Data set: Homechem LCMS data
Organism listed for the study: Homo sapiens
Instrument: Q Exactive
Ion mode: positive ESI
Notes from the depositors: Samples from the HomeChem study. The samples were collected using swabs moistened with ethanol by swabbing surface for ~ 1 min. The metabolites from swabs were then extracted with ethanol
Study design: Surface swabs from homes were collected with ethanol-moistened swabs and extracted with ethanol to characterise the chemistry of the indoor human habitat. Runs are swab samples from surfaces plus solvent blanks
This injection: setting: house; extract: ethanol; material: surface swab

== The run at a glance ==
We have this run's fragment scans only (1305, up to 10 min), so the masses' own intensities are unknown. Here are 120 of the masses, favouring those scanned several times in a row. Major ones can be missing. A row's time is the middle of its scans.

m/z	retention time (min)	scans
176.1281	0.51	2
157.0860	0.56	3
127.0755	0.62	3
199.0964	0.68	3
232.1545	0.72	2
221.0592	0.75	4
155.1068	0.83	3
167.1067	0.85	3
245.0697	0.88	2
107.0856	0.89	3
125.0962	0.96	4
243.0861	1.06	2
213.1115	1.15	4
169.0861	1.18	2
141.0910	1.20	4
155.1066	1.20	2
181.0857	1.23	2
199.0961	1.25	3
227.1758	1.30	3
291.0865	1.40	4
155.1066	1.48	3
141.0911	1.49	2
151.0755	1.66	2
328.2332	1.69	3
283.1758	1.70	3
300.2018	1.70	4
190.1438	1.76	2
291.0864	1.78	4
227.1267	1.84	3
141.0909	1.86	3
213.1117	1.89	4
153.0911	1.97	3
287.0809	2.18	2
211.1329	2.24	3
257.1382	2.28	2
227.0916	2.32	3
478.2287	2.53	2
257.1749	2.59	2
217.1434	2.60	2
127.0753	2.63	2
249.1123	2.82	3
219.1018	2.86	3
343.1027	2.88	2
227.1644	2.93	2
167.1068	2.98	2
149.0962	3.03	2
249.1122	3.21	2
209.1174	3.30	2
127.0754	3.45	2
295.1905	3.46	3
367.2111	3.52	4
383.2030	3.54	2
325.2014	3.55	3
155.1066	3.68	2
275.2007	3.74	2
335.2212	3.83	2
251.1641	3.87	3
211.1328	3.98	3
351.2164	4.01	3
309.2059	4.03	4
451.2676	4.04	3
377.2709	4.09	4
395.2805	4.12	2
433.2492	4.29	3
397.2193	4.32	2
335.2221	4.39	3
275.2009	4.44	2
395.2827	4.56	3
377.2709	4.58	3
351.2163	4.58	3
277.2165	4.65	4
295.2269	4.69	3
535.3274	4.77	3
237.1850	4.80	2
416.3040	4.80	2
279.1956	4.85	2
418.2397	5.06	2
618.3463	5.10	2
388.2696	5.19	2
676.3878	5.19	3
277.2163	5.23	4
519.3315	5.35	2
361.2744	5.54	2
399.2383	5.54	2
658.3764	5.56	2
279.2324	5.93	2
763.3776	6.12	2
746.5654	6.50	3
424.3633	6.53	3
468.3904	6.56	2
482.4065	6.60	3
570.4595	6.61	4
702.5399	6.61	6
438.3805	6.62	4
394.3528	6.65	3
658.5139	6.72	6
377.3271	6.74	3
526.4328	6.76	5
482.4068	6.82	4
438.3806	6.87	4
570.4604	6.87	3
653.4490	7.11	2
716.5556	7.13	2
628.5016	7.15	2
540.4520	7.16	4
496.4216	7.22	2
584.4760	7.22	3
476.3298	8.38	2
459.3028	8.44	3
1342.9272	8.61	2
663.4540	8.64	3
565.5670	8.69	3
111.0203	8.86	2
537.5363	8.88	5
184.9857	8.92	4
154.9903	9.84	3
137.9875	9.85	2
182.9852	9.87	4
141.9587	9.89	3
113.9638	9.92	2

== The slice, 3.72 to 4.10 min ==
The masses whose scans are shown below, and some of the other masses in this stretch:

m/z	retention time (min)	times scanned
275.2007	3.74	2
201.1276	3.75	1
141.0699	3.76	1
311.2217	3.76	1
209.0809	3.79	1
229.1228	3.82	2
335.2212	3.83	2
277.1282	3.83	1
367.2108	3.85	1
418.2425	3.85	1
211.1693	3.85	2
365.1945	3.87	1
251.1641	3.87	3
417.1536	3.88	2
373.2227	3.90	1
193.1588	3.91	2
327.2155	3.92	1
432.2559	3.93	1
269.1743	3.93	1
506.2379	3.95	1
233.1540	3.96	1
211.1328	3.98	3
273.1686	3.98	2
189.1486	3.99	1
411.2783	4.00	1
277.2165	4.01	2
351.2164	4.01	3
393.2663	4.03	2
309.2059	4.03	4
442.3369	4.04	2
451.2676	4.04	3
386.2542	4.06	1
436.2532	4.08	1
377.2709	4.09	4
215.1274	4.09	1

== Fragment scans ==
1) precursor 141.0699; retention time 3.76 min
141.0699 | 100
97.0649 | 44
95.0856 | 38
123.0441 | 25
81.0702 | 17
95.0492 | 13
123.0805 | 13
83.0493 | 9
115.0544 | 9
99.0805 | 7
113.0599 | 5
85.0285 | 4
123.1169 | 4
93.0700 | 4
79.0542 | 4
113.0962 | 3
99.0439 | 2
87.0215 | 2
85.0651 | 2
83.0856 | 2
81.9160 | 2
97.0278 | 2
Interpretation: Tentative composition C11H9+. Possibly formed in the source.

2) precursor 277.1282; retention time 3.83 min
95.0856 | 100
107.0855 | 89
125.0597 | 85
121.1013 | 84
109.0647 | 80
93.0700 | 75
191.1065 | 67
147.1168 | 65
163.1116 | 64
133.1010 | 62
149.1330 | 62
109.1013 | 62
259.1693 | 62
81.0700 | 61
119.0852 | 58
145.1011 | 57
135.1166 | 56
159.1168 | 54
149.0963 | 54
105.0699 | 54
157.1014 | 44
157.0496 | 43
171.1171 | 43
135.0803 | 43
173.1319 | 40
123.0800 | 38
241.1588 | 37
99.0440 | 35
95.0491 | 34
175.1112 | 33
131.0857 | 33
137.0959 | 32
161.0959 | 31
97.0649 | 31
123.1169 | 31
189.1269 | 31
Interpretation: Likely Triethyl citrate, CCOC(=O)CC(O)(CC(=O)OCC)C(=O)OCC (C12H20O7, [M+H]+). This scan alone may not settle the call.
Ranked candidates for C12H20O7 [M+H]+:
  Triethyl citrate, CCOC(=O)CC(O)(CC(=O)OCC)C(=O)OCC: 0.73
  diethyl 3-hydroxy-3-(2-methoxyacetyl)pentanedioate, CCOC(=O)CC(O)(CC(=O)OCC)C(=O)COC: 0.03
  other: 0.24
Peak assignments:
  81.0700 C6H9+ loss of C6H12O7
  93.0700 C7H9+ loss of C5H12O7
  95.0491 C6H7O+ loss of C6H14O6
  95.0856 C7H11+ loss of C5H10O7
  97.0649 C6H9O+ loss of C6H12O6
  99.0440 C5H7O2+ loss of C7H14O5
  105.0699 C8H9+
  107.0855 C8H11+ loss of C4H10O7
  109.0647 C7H9O+ loss of C5H12O6
  109.1013 C8H13+ loss of C4H8O7
  119.0852 C9H11+
  121.1013 C9H13+ loss of C3H8O7
  123.0800 C8H11O+ loss of C4H10O6
  123.1169 C9H15+ loss of C3H6O7
  125.0597 C7H9O2+ loss of C5H12O5
  131.0857 C10H11+
  133.1010 C10H13+
  135.0803 C9H11O+
  135.1166 C10H15+ loss of C2H6O7
  137.0959 C9H13O+ loss of C3H8O6
  145.1011 C11H13+
  147.1168 C11H15+
  149.0963 C10H13O+
  157.0496 C7H9O4+ loss of C5H12O3
  161.0959 C11H13O+
  163.1116 C11H15O+

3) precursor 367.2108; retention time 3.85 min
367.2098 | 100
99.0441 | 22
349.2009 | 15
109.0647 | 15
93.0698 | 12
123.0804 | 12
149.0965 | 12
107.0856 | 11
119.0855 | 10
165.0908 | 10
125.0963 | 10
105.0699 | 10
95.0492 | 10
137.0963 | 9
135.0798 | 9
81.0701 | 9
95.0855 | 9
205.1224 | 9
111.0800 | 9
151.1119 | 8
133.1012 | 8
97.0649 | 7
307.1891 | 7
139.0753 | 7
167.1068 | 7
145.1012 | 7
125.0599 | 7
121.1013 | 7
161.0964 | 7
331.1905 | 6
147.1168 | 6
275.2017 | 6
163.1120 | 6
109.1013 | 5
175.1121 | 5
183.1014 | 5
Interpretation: Tentative composition C20H31O6+.
Peak assignments:
  81.0701 C6H9+
  93.0698 C7H9+
  95.0492 C6H7O+
  95.0855 C7H11+
  97.0649 C6H9O+
  99.0441 C5H7O2+
  105.0699 C8H9+
  107.0856 C8H11+
  109.0647 C7H9O+
  109.1013 C8H13+
  111.0800 C7H11O+
  119.0855 C9H11+
  121.1013 C9H13+
  123.0804 C8H11O+
  125.0599 C7H9O2+
  125.0963 C8H13O+
  133.1012 C10H13+
  135.0798 C9H11O+
  137.0963 C9H13O+
  139.0753 C8H11O2+
  145.1012 C11H13+
  147.1168 C11H15+
  149.0965 C10H13O+
  151.1119 C10H15O+
  161.0964 C11H13O+
  163.1120 C11H15O+
  165.0908 C10H13O2+
  167.1068 C10H15O2+
  175.1121 C12H15O+ loss of C8H16O5
  183.1014 C10H15O3+ loss of C10H16O3
  205.1224 C13H17O2+ loss of C7H14O4
  331.1905 C20H27O4+ loss of 2 H2O
  349.2009 C20H29O5+ loss of H2O
  367.2098 C20H31O6+ precursor

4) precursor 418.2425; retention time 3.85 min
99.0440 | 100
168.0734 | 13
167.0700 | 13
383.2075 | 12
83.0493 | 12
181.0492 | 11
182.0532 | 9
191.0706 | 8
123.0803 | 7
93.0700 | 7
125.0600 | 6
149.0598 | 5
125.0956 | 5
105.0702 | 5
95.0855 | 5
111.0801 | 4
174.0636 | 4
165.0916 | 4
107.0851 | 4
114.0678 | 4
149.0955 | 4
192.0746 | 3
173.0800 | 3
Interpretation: Low-mass fragments fit 125.0600 C7H9O2+, 123.0803 C8H11O+, 99.0440 C5H7O2+, 93.0700 C7H9+, 83.0493 C5H7O+. Candidate ion formulas, none certain: C20H36NO8+, score 0.12.

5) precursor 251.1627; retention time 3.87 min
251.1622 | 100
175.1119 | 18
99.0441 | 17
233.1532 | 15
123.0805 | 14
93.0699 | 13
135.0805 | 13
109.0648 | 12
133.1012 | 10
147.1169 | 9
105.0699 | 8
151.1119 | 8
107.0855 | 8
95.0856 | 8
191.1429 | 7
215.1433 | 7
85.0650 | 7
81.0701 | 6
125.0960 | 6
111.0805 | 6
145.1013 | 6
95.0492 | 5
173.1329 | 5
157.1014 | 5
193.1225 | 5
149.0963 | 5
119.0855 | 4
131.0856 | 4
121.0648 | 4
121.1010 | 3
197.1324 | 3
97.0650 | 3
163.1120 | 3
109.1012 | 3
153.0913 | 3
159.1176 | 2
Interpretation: Neutral losses: H2O to 233.1532. Low-mass fragments fit 173.1329 C13H17+, 163.1120 C11H15O+, 153.0913 C9H13O2+, 151.1119 C10H15O+, 149.0963 C10H13O+, 147.1169 C11H15+, 145.1013 C11H13+, 135.0805 C9H11O+, 133.1012 C10H13+, 131.0856 C10H11+, 125.0960 C8H13O+, 123.0805 C8H11O+, 121.1010 C9H13+, 121.0648 C8H9O+, 119.0855 C9H11+, 111.0805 C7H11O+, 109.1012 C8H13+, 109.0648 C7H9O+, 107.0855 C8H11+, 105.0699 C8H9+, 99.0441 C5H7O2+, 97.0650 C6H9O+, 95.0856 C7H11+, 95.0492 C6H7O+, 93.0699 C7H9+, 85.0650 C5H9O+, 81.0701 C6H9+.

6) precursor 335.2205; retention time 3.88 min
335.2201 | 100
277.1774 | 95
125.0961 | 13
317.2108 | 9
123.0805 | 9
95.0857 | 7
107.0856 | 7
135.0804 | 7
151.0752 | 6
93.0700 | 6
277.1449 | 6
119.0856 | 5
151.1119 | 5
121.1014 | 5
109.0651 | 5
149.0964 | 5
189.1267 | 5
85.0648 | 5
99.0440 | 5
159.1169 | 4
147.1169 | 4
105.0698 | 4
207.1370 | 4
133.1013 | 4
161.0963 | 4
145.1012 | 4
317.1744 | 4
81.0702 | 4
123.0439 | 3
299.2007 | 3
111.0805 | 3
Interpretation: Tentative composition C20H31O4+. This scan alone may not settle the call.

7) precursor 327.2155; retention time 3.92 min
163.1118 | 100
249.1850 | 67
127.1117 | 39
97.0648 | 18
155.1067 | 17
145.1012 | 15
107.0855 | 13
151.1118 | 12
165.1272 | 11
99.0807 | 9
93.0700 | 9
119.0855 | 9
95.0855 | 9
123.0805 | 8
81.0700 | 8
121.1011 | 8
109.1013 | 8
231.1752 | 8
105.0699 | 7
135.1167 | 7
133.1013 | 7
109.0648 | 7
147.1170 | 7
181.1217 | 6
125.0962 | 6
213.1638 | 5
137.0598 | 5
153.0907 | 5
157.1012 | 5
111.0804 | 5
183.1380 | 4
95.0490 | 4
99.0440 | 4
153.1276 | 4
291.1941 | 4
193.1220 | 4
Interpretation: Ion C18H31O5+, likely [M+H]+ of C18H30O5; structure open.
Peak assignments:
  81.0700 C6H9+
  93.0700 C7H9+
  95.0490 C6H7O+
  95.0855 C7H11+
  97.0648 C6H9O+
  99.0440 C5H7O2+
  99.0807 C6H11O+
  105.0699 C8H9+
  107.0855 C8H11+
  109.0648 C7H9O+
  109.1013 C8H13+
  111.0804 C7H11O+
  119.0855 C9H11+
  121.1011 C9H13+
  123.0805 C8H11O+
  125.0962 C8H13O+
  127.1117 C8H15O+
  133.1013 C10H13+ loss of C8H18O5
  135.1167 C10H15+ loss of C8H16O5
  137.0598 C8H9O2+ loss of C10H22O3
  145.1012 C11H13+
  147.1170 C11H15+ loss of C7H16O5
  151.1118 C10H15O+ loss of C8H16O4
  153.0907 C9H13O2+ loss of C9H18O3
  153.1276 C10H17O+ loss of C8H14O4
  155.1067 C9H15O2+ loss of C9H16O3
  157.1012 C12H13+
  163.1118 C11H15O+ loss of C7H16O4
  165.1272 C11H17O+ loss of C7H14O4
  181.1217 C11H17O2+ loss of C7H14O3
  183.1380 C11H19O2+ loss of C7H12O3
  213.1638 C16H21+
  231.1752 C16H23O+
  249.1850 C16H25O2+ loss of C2H6O3

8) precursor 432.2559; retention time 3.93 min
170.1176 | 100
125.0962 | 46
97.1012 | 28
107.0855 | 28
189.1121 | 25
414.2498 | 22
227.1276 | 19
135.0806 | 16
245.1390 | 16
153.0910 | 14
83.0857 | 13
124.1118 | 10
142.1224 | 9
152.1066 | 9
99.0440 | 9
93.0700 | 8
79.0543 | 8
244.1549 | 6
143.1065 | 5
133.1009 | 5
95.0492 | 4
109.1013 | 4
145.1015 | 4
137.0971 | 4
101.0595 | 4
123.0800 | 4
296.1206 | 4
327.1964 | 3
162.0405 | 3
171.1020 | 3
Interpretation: Low-mass fragments fit 170.1176 C9H16NO2+, 143.1065 C8H15O2+, 142.1224 C8H16NO+, 135.0806 C9H11O+, 125.0962 C8H13O+, 124.1118 C8H14N+, 107.0855 C8H11+, 99.0440 C5H7O2+, 97.1012 C7H13+, 93.0700 C7H9+, 83.0857 C6H11+, 79.0543 C6H7+.

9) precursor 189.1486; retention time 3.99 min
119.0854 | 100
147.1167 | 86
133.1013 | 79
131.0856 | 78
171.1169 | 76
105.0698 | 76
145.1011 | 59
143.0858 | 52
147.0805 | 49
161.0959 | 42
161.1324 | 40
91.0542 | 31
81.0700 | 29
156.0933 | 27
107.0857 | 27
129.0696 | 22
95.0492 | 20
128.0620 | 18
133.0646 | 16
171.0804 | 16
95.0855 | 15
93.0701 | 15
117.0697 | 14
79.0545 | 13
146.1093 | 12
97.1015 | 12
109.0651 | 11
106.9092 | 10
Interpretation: Ion C10H21O3+, likely [M+H]+ of C10H20O3; structure open.

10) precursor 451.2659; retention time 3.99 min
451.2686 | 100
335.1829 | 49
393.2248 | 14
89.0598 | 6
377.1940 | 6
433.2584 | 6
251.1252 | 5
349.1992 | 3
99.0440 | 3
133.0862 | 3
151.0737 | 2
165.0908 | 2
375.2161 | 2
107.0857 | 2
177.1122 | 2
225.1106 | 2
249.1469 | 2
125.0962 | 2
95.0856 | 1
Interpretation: Low-mass fragments fit 133.0862 C6H13O3+, 99.0440 C5H7O2+, 89.0598 C4H9O2+. Candidate ion formulas, none certain: C23H40NaO7+, score 0.12.

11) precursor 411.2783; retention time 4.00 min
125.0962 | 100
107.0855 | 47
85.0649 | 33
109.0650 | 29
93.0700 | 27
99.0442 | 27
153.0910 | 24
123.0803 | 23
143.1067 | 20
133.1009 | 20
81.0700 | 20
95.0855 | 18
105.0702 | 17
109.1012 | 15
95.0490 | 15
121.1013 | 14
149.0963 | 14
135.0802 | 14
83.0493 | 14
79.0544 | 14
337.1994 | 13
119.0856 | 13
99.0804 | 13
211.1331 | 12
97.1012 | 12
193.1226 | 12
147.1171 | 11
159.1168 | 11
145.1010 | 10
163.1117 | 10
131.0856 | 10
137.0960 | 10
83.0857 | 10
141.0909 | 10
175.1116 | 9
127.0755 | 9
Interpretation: Low-mass fragments fit 163.1117 C11H15O+, 159.1168 C12H15+, 149.0963 C10H13O+, 147.1171 C11H15+, 145.1010 C11H13+, 143.1067 C8H15O2+, 141.0909 C8H13O2+, 137.0960 C9H13O+, 135.0802 C9H11O+, 133.1009 C10H13+, 131.0856 C10H11+, 127.0755 C7H11O2+, 125.0962 C8H13O+, 123.0803 C8H11O+, 121.1013 C9H13+, 119.0856 C9H11+, 109.1012 C8H13+, 109.0650 C7H9O+, 107.0855 C8H11+, 105.0702 C8H9+, 99.0804 C6H11O+, 99.0442 C5H7O2+, 97.1012 C7H13+, 95.0855 C7H11+, 95.0490 C6H7O+, 93.0700 C7H9+, 85.0649 C5H9O+, 83.0857 C6H11+, 83.0493 C5H7O+, 81.0700 C6H9+, 79.0544 C6H7+.

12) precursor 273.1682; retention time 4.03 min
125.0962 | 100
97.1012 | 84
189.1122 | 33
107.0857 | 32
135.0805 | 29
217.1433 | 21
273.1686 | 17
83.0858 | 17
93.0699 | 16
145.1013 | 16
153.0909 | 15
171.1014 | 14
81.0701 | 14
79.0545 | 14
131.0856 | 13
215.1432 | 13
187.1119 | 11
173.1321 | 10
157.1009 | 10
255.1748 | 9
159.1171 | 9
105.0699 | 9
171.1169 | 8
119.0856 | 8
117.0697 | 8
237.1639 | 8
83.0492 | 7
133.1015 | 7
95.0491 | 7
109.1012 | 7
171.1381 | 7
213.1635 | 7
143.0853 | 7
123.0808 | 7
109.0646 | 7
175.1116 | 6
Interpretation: Tentative composition C14H25O5+.
Peak assignments:
  79.0545 C6H7+ loss of C8H18O5
  81.0701 C6H9+ loss of C8H16O5
  83.0492 C5H7O+ loss of C9H18O4
  83.0858 C6H11+ loss of C8H14O5
  93.0699 C7H9+ loss of C7H16O5
  95.0491 C6H7O+ loss of C8H18O4
  97.1012 C7H13+ loss of C7H12O5
  105.0699 C8H9+
  107.0857 C8H11+ loss of C6H14O5
  109.0646 C7H9O+ loss of C7H16O4
  109.1012 C8H13+ loss of C6H12O5
  117.0697 C9H9+
  119.0856 C9H11+
  123.0808 C8H11O+ loss of C6H14O4
  125.0962 C8H13O+ loss of C6H12O4
  131.0856 C10H11+
  133.1015 C10H13+
  135.0805 C9H11O+
  143.0853 C11H11+
  145.1013 C11H13+
  153.0909 C9H13O2+ loss of C5H12O3
  157.1009 C12H13+
  159.1171 C12H15+
  171.1014 C9H15O3+ loss of C5H10O2
  171.1169 C13H15+
  171.1381 C10H19O2+ loss of C4H6O3
  173.1321 C13H17+
  175.1116 C12H15O+
  187.1119 C13H15O+
  189.1122 C9H17O4+ loss of C5H8O
  217.1433 C11H21O4+ loss of C3H4O
  273.1686 C14H25O5+ precursor

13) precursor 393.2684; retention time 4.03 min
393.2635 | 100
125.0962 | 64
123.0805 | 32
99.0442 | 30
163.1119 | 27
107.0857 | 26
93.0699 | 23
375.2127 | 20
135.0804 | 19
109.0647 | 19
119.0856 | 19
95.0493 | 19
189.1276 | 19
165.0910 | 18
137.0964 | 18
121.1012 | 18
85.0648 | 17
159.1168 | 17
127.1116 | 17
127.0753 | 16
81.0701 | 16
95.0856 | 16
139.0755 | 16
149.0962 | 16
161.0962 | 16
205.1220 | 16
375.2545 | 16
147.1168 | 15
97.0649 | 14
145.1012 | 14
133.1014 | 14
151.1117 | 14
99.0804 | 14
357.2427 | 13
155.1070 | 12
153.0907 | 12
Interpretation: Candidate ion formulas, none certain: C20H41O5S+, score 0.57. Top candidate: [M+H]+ of C20H40O5S. Assuming C20H41O5S+: assigned product ions: 205.1220 C13H17O2+, 189.1276 C13H17O+, 165.0910 C10H13O2+, 163.1119 C11H15O+, 161.0962 C11H13O+, 159.1168 C12H15+, 155.1070 C9H15O2+, 153.0907 C9H13O2+, 151.1117 C10H15O+, 149.0962 C10H13O+, 147.1168 C11H15+, 145.1012 C11H13+, 139.0755 C8H11O2+, 137.0964 C9H13O+, 135.0804 C9H11O+, 133.1014 C10H13+, 127.1116 C8H15O+, 127.0753 C7H11O2+, 125.0962 C8H13O+, 123.0805 C8H11O+, 121.1012 C9H13+, 119.0856 C9H11+, 109.0647 C7H9O+, 107.0857 C8H11+, 99.0804 C6H11O+, 99.0442 C5H7O2+, 97.0649 C6H9O+, 95.0856 C7H11+, 95.0493 C6H7O+, 93.0699 C7H9+, 85.0648 C5H9O+, 81.0701 C6H9+.

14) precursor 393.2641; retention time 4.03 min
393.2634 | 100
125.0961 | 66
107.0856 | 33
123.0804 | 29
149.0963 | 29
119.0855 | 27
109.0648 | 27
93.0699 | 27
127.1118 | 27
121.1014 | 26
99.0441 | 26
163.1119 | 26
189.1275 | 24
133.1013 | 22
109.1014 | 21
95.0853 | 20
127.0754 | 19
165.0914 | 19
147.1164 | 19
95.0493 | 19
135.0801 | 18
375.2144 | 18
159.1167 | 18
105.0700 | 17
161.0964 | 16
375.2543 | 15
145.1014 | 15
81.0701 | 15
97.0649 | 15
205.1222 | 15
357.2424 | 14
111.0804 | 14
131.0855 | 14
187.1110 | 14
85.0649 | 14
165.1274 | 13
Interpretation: Tentative composition C23H37O5+. This scan alone may not settle the call.
Peak assignments:
  81.0701 C6H9+
  85.0649 C5H9O+
  93.0699 C7H9+
  95.0493 C6H7O+
  95.0853 C7H11+
  97.0649 C6H9O+
  99.0441 C5H7O2+
  105.0700 C8H9+
  107.0856 C8H11+
  109.0648 C7H9O+
  109.1014 C8H13+
  111.0804 C7H11O+
  119.0855 C9H11+
  121.1014 C9H13+
  123.0804 C8H11O+
  125.0961 C8H13O+
  127.0754 C7H11O2+
  127.1118 C8H15O+
  131.0855 C10H11+
  133.1013 C10H13+
  135.0801 C9H11O+
  145.1014 C11H13+
  147.1164 C11H15+
  149.0963 C10H13O+
  159.1167 C12H15+
  161.0964 C11H13O+
  163.1119 C11H15O+
  165.0914 C10H13O2+
  165.1274 C11H17O+
  187.1110 C13H15O+
  189.1275 C13H17O+
  205.1222 C13H17O2+ loss of C10H20O3
  357.2424 C23H33O3+ loss of 2 H2O
  375.2543 C23H35O4+ loss of H2O
  393.2634 C23H37O5+ precursor

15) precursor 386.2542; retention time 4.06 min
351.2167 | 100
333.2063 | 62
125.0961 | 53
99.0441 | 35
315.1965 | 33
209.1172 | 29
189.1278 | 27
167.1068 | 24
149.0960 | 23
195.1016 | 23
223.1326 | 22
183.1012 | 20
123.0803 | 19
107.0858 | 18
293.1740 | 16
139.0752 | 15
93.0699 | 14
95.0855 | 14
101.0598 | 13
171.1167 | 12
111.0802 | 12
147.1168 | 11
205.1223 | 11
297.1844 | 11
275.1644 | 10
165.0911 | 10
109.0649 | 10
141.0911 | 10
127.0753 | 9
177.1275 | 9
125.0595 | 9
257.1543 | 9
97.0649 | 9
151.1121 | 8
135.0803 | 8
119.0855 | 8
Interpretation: Tentative composition C20H36NO6+.
Peak assignments:
  93.0699 C7H9+
  95.0855 C7H11+
  97.0649 C6H9O+
  99.0441 C5H7O2+
  101.0598 C5H9O2+
  107.0858 C8H11+
  109.0649 C7H9O+
  111.0802 C7H11O+
  119.0855 C9H11+
  123.0803 C8H11O+
  125.0595 C7H9O2+
  125.0961 C8H13O+
  127.0753 C7H11O2+
  135.0803 C9H11O+
  139.0752 C8H11O2+
  141.0911 C8H13O2+
  147.1168 C11H15+
  149.0960 C10H13O+
  151.1121 C10H15O+
  165.0911 C10H13O2+
  167.1068 C10H15O2+
  171.1167 C13H15+
  177.1275 C12H17O+
  183.1012 C10H15O3+
  189.1278 C13H17O+
  195.1016 C11H15O3+ loss of C9H21NO3
  205.1223 C13H17O2+
  209.1172 C12H17O3+ loss of C8H19NO3
  223.1326 C13H19O3+ loss of C7H17NO3
  257.1543 C17H21O2+
  275.1644 C17H23O3+
  293.1740 C17H25O4+
  297.1844 C20H25O2+
  315.1965 C20H27O3+
  333.2063 C20H29O4+ loss of 2 H2O + NH3
  351.2167 C20H31O5+ loss of H2O + NH3

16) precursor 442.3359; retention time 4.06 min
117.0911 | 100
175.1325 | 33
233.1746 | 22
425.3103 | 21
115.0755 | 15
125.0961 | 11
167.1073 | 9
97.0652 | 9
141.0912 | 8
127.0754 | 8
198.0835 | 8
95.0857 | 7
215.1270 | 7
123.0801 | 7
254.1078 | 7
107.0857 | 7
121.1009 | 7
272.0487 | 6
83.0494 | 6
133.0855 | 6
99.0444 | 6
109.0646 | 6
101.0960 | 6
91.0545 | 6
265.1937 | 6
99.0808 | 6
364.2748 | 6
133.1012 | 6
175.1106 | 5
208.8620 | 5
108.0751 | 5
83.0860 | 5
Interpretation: Likely PPG (7), CC(O)COC(C)COC(C)COC(C)COC(C)COC(C)COC(C)CO or a close isomer (C21H44O8, [M+NH4]+). Class: Organooxygen compounds.
Ranked candidates for C21H44O8 [M+NH4]+:
  PPG (7), CC(O)COC(C)COC(C)COC(C)COC(C)COC(C)COC(C)CO: 0.42
  OCCCOCCCOCCCOCCCOCCCOCCCOCCCO: 0.10
  CC(O)COCC(C)OCC(C)OCC(C)OCC(C)OCC(C)OCC(C)O: 0.07
  other: 0.41
Peak assignments:
  83.0494 C5H7O+
  83.0860 C6H11+
  91.0545 C7H7+
  95.0857 C7H11+
  97.0652 C6H9O+
  99.0444 C5H7O2+
  99.0808 C6H11O+
  101.0960 C6H13O+
  107.0857 C8H11+
  109.0646 C7H9O+
  115.0755 C6H11O2+
  117.0911 C6H13O2+
  121.1009 C9H13+
  123.0801 C8H11O+
  125.0961 C8H13O+
  127.0754 C7H11O2+
  133.0855 C6H13O3+
  133.1012 C10H13+
  141.0912 C8H13O2+
  167.1073 C10H15O2+
  175.1325 C9H19O3+
  215.1270 C11H19O4+
  233.1746 C12H25O4+
  425.3103 C21H45O8+ loss of NH3

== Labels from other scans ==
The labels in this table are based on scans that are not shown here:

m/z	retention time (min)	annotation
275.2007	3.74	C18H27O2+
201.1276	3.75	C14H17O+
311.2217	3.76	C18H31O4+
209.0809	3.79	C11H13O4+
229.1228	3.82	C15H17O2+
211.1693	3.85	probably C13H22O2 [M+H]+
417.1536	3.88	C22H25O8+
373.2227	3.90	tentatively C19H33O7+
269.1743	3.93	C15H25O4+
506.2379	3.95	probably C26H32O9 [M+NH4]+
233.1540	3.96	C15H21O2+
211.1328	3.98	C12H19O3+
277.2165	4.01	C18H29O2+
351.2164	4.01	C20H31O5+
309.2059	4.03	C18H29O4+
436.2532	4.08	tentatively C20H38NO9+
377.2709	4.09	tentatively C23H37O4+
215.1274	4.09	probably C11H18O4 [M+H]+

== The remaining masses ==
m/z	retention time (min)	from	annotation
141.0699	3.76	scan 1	tentatively C11H9+
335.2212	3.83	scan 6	tentatively C20H31O4+
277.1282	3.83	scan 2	likely Triethyl citrate, C12H20O7 [M+H]+, usually a lab contaminant
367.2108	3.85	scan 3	tentatively C20H31O6+
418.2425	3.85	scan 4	unknown
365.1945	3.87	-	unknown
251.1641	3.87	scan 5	unknown
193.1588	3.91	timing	probably [M+H-H2O]+ of the molecule that gives 211.1693 (C13H22O2)
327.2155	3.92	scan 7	probably C18H30O5 [M+H]+
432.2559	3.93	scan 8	unknown
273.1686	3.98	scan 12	tentatively C14H25O5+
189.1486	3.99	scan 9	probably C10H20O3 [M+H]+
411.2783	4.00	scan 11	unknown
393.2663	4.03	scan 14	tentatively C23H37O5+
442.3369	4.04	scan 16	likely PPG (7) or an isomer, C21H44O8 [M+NH4]+, usually a lab contaminant
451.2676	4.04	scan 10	unknown
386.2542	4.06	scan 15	tentatively C20H36NO6+

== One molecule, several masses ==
- At 3.85 min, 2 masses probably come from one molecule, C13H22O2: 211.1693 [M+H]+ and 193.1588 [M+H-H2O]+.